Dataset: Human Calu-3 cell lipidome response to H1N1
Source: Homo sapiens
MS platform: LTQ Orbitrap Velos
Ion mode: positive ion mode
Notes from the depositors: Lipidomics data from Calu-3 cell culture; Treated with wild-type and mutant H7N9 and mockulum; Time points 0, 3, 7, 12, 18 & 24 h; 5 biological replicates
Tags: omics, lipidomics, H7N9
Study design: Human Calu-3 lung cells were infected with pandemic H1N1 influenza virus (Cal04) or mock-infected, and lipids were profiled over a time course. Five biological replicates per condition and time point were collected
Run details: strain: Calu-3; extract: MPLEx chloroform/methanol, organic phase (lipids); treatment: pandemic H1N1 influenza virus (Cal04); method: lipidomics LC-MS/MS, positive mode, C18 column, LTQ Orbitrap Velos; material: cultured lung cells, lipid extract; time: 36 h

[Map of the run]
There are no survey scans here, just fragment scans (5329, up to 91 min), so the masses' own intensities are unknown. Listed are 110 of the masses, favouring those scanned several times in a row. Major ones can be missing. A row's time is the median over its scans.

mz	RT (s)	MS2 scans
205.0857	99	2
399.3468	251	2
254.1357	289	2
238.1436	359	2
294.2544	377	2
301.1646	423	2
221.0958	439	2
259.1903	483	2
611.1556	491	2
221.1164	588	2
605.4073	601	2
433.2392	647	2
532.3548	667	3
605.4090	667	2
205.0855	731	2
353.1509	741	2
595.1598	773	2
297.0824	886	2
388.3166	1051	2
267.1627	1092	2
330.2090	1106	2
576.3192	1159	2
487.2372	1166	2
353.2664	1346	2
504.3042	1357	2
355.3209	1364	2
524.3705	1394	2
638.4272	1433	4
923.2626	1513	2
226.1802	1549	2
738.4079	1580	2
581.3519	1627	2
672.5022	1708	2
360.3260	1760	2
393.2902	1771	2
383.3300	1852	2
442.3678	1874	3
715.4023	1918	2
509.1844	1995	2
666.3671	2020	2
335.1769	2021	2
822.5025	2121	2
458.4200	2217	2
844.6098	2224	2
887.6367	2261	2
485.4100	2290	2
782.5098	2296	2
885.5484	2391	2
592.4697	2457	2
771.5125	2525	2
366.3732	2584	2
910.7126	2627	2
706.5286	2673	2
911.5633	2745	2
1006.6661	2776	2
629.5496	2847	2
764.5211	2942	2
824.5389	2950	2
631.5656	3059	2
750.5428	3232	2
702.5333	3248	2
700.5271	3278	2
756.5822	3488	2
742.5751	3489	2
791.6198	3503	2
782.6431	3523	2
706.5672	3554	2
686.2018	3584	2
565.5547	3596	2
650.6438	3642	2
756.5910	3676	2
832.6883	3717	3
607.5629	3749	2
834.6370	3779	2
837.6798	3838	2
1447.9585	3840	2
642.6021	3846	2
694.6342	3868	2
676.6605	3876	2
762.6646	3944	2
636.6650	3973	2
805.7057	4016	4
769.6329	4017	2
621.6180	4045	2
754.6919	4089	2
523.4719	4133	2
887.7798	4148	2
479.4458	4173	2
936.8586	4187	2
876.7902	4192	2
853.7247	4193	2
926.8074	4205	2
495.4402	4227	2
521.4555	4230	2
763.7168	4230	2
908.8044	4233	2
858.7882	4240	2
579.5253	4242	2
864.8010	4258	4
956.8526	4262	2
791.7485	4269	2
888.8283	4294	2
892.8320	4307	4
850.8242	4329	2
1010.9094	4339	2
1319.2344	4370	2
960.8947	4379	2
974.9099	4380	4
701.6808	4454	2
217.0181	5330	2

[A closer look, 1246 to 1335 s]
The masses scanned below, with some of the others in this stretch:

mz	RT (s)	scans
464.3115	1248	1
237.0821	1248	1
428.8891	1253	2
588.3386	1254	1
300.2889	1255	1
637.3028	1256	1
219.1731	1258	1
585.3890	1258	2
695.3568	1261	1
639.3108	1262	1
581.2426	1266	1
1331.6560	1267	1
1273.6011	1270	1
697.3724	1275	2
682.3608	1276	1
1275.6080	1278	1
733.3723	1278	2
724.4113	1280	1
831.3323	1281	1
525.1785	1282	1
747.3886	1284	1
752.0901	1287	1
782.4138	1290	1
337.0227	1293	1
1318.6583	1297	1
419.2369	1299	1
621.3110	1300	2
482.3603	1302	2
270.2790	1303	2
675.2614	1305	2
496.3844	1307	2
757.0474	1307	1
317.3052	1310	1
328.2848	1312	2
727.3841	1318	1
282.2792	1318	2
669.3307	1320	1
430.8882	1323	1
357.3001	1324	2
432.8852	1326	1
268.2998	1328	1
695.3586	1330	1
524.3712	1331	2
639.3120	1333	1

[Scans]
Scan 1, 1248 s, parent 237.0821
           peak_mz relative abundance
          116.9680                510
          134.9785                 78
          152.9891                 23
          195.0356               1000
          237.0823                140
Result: Likely inorganic or metal-containing ion. Confidence 0.93.

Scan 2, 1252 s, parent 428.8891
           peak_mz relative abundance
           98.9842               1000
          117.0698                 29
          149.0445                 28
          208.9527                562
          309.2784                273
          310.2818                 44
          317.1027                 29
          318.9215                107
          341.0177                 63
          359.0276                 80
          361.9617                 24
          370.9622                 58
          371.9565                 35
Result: Likely Tris(1,3-dichloro-2-propyl) phosphate, O=P(OC(CCl)CCl)(OC(CCl)CCl)OC(CCl)CCl or a close isomer (C9H15Cl6O4P, [M+H]+). Confidence 0.76. Likely class: Organic phosphoric acids and derivatives.
Possible structures for C9H15Cl6O4P [M+H]+ (probability): Tris(1,3-dichloro-2-propyl) phosphate, O=P(OC(CCl)CCl)(OC(CCl)CCl)OC(CCl)CCl (0.39); other (0.61)
Peak assignments: 208.9527: C3H8Cl2O4P+

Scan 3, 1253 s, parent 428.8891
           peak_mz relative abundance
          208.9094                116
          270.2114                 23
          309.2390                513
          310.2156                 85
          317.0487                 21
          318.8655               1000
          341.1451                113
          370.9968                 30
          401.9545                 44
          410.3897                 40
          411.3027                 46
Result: Composition C9H16Cl6O4P+; not identified further. A better scan would help confirm this.

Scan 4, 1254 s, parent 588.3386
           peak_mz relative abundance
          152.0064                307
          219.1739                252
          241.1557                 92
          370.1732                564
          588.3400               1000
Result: [M+Na]+ of C33H47N3O5, probably CC(C)(C)c1cc(Cn2c(=O)[nH]c(=O)n(Cc3cc(C(C)(C)C)c(O)c(C(C)(C)C)c3)c2=O)cc(C(C)(C)C)c1O. Confidence 0.75.
Possible structures for C33H47N3O5 [M+Na]+ (probability): CC(C)(C)c1cc(Cn2c(=O)[nH]c(=O)n(Cc3cc(C(C)(C)C)c(O)c(C(C)(C)C)c3)c2=O)cc(C(C)(C)C)c1O (0.75); other (0.25)
Peak assignments: 152.0064: C3H3N3NaO3+; 219.1739: C15H23O+ from *Cc1cc(C(C)(C)C)c(O)c(C(C)(C)C)c1; 370.1732: C18H25N3NaO4+; 588.3400: precursor

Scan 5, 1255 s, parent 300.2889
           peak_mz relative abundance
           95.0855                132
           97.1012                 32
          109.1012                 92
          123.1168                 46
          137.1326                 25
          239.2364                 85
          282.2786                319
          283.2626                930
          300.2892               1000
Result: [M+H]+ of C18H37NO2; a weak lead is Palmitoylethanolamide, CCCCCCCCCCCCCCCC(=O)NCCO or something close to it. Confidence 0.67. Likely class: Organonitrogen compounds.
Peak assignments: 95.0855: C7H11+; 109.1012: C8H13+; 123.1168: C9H15+; 239.2364: C16H31O+ (C2H7NO lost); 282.2786: C18H36NO+ (H2O lost); 283.2626: C18H35O2+ (NH3 lost); 300.2892: precursor

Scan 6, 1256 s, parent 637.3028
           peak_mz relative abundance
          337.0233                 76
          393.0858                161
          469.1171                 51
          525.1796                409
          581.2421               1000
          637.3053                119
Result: Mass differences fit C4H8 to 581.2421. Candidate ion formulas, none certain: C27H50NaO15+, score 0.65. The first would be C27H50O15 as [M+Na]+. Under C27H50NaO15+: fragments: 581.2421 C23H42NaO15+, 525.1796 C19H34NaO15+, 469.1171 C15H26NaO15+, 393.0858 C11H21O15+.

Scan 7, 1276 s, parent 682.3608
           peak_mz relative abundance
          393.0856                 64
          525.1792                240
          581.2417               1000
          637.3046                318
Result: Mass differences fit C2H7N to 637.3046. Candidate ion formulas, none certain: C31H56NO15+, score 0.27; C35H56NO10S+, score 0.11.

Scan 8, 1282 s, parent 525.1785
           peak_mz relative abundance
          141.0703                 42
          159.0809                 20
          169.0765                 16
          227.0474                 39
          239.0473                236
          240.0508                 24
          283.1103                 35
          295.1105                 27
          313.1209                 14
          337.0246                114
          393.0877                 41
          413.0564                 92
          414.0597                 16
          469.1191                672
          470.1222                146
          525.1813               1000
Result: Ion C25H35O8P2+, likely [M+H]+ of C25H34O8P2; structure open. Confidence 0.75.
Possible structures for C25H34O8P2 [M+H]+ (probability): CC(C)(C)c1ccc(OP2(=O)OCC3(CO2)COP(=O)(Oc2ccc(C(C)(C)C)cc2)OC3)cc1 (in silico) (0.12); CC(C)(C)c1ccccc1OP1(=O)OCC2(CO1)COP(=O)(Oc1ccccc1C(C)(C)C)OC2 (in silico) (0.05); other (0.83)
Peak assignments: 141.0703: C11H9+; 227.0474: C10H12O4P+; 239.0473: C11H12O4P+; 337.0246: C11H15O8P2+; 413.0564: C17H19O8P2+; 469.1191: C21H27O8P2+ (C4H8 lost); 525.1813: precursor

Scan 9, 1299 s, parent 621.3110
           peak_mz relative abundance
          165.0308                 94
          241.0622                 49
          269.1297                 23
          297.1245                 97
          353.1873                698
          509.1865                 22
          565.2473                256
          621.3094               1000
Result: Ion formula probably C33H51O7P2+. Confidence 0.58.
Possible structures for C33H50O7P2 [M+H]+ (probability): CC(C)(C)c1ccc(OP2(=O)OCC3(CO2)COP(=O)(c2ccc(C(C)(C)C)cc2C(C)(C)C)OC3)c(C(C)(C)C)c1 (in silico) (0.14); other (0.86)
Peak assignments: 165.0308: C5H10O4P+; 241.0622: C11H14O4P+; 297.1245: C15H22O4P+; 353.1873: C19H30O4P+; 565.2473: C29H43O7P2+ (C4H8 lost); 621.3094: precursor

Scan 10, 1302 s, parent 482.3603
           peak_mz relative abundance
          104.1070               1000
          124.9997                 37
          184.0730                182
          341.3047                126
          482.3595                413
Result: A weak lead: LPC O-16:0, C24H52NO6P, [M+H]+. Another ion of the same compound would help confirm this. Confidence 0.54.
Peak assignments: 104.1070: C5H14NO+; 184.0730: C5H15NO4P+; 341.3047: C21H41O3+; 482.3595: precursor

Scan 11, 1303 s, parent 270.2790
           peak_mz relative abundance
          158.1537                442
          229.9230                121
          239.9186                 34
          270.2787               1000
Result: Composition C17H36NO+; not identified further. Confidence 0.99.
Peak assignments: 158.1537: C9H20NO+; 270.2787: precursor

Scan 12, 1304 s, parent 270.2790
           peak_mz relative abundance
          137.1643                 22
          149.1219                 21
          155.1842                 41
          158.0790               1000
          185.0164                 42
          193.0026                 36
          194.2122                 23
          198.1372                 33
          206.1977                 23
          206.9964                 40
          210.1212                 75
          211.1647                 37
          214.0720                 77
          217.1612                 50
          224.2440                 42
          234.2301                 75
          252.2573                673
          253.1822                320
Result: Ion formula probably C17H36NO+.

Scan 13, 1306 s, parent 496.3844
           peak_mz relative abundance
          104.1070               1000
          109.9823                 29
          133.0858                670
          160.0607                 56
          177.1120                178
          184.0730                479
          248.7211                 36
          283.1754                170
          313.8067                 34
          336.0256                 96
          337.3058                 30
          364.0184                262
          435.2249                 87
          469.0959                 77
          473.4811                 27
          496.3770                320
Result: Small ions: 133.0858 C6H13O3+, 104.1070 C5H14NO+. Possible markers: 133.0858 (polyethylene glycol unit), 104.1070 (choline).

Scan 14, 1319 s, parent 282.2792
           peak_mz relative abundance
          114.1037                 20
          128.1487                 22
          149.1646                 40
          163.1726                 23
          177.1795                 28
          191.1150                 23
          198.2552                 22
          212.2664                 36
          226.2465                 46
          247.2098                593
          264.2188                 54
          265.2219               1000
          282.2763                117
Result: Ion formula probably C18H36NO+. Much of the strong signal is not assigned to this ion.

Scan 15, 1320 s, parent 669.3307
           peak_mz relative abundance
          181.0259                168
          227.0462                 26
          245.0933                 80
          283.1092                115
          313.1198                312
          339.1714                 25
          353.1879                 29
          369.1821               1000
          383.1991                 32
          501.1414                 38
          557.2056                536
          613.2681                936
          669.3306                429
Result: Mass differences fit C4H8 to 613.2681. Candidate ion formulas, none certain: C41H46N2NaO5+, score 0.29.

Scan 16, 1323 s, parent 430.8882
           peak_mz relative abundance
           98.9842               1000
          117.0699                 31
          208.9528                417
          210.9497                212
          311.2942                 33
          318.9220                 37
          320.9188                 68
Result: Likely inorganic or metal-containing ion. Confidence 0.80.

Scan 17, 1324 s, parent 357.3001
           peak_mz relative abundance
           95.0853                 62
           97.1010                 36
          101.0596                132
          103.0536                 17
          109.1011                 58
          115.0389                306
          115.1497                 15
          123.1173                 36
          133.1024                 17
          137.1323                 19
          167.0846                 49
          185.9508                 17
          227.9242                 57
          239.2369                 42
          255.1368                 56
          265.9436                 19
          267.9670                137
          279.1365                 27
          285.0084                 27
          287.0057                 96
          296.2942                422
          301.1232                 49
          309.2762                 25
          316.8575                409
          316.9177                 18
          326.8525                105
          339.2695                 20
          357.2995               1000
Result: Ion formula probably C21H41O4+. A better scan would help confirm this.

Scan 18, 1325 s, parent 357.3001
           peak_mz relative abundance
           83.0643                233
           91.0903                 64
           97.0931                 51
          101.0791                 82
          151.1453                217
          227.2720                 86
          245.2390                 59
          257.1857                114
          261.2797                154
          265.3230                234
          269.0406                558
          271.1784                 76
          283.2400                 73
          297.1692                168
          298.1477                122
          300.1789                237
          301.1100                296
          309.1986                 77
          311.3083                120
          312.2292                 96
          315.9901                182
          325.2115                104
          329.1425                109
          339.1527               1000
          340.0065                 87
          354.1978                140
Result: Ion formula probably C21H41O4+. A better scan would help confirm this.

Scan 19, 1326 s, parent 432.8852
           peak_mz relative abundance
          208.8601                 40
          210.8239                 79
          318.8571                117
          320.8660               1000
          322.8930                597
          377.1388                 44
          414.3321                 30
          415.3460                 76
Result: Likely inorganic or metal-containing ion. Confidence 0.80.

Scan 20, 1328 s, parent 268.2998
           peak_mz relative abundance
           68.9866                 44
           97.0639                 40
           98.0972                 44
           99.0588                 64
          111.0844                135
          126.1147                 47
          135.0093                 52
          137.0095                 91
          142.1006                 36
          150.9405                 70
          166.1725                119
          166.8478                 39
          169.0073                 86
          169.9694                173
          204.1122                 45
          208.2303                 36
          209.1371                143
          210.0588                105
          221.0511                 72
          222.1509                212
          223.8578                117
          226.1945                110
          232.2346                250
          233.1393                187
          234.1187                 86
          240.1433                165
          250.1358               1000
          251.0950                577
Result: Ion formula probably C18H38N+.

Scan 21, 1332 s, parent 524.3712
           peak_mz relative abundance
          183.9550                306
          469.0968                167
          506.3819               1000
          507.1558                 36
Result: Composition C26H55NO7P+; not identified further. Much of the strong signal is not assigned to this ion.

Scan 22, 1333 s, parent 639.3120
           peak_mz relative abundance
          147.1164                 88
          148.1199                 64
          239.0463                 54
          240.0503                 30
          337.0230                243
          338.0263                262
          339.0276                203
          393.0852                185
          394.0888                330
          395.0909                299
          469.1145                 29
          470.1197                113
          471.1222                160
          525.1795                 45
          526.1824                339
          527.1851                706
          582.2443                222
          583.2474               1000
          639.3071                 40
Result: Mass differences fit C4H8 to 583.2474. Small ions: 147.1164 C11H15+. Candidate ion formulas, none certain: C31H47N2O12+, score 0.10.

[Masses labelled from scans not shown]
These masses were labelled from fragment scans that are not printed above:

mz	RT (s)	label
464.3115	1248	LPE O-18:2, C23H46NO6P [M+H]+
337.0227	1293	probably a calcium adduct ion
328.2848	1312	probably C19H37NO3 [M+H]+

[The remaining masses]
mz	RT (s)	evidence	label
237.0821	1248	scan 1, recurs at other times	probably an inorganic or metal-containing ion (perhaps background, or a peak's tail)
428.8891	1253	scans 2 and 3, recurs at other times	likely Tris(1,3-dichloro-2-propyl) phosphate or an isomer, C9H15Cl6O4P [M+H]+, usually a lab contaminant (perhaps background, or a peak's tail)
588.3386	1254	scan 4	likely CC(C)(C)c1cc(Cn2c(=O)[nH]c(=O)n(Cc3cc(C(C)(C)C)c(O)c(C(C)(C)C)c3)c2=O)cc(C(C)(C)C)c1O, C33H47N3O5 [M+Na]+, usually a lab contaminant
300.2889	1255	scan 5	tentatively Palmitoylethanolamide or an isomer, C18H37NO2 [M+H]+
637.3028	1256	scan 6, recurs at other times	not assigned (perhaps background, or a peak's tail)
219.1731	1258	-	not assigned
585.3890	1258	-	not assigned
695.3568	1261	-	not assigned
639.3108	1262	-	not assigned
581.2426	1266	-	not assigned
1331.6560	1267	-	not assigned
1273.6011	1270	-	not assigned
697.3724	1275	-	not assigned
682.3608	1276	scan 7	not assigned
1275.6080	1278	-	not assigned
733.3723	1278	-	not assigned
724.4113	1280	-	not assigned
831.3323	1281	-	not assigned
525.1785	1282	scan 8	probably C25H34O8P2 [M+H]+
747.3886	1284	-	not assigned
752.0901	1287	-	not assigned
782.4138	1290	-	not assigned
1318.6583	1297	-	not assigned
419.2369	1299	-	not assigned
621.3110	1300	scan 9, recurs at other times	tentatively C33H51O7P2+ (perhaps background, or a peak's tail)
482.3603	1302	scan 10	tentatively LPC O-16:0, C24H52NO6P [M+H]+
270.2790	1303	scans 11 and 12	C17H36NO+
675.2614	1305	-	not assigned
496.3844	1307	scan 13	not assigned
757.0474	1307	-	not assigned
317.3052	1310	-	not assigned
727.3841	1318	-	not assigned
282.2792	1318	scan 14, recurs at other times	tentatively C18H36NO+ (the spectrum may be mixed) (perhaps background, or a peak's tail)
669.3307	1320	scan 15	not assigned
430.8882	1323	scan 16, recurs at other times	probably an inorganic or metal-containing ion (perhaps background, or a peak's tail)
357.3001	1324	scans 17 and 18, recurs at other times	tentatively C21H41O4+ (perhaps background, or a peak's tail)
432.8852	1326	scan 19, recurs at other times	probably an inorganic or metal-containing ion (perhaps background, or a peak's tail)
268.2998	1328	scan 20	tentatively C18H38N+
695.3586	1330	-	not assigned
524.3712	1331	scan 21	probably C26H55NO7P+ (the spectrum may be mixed)
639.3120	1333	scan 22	not assigned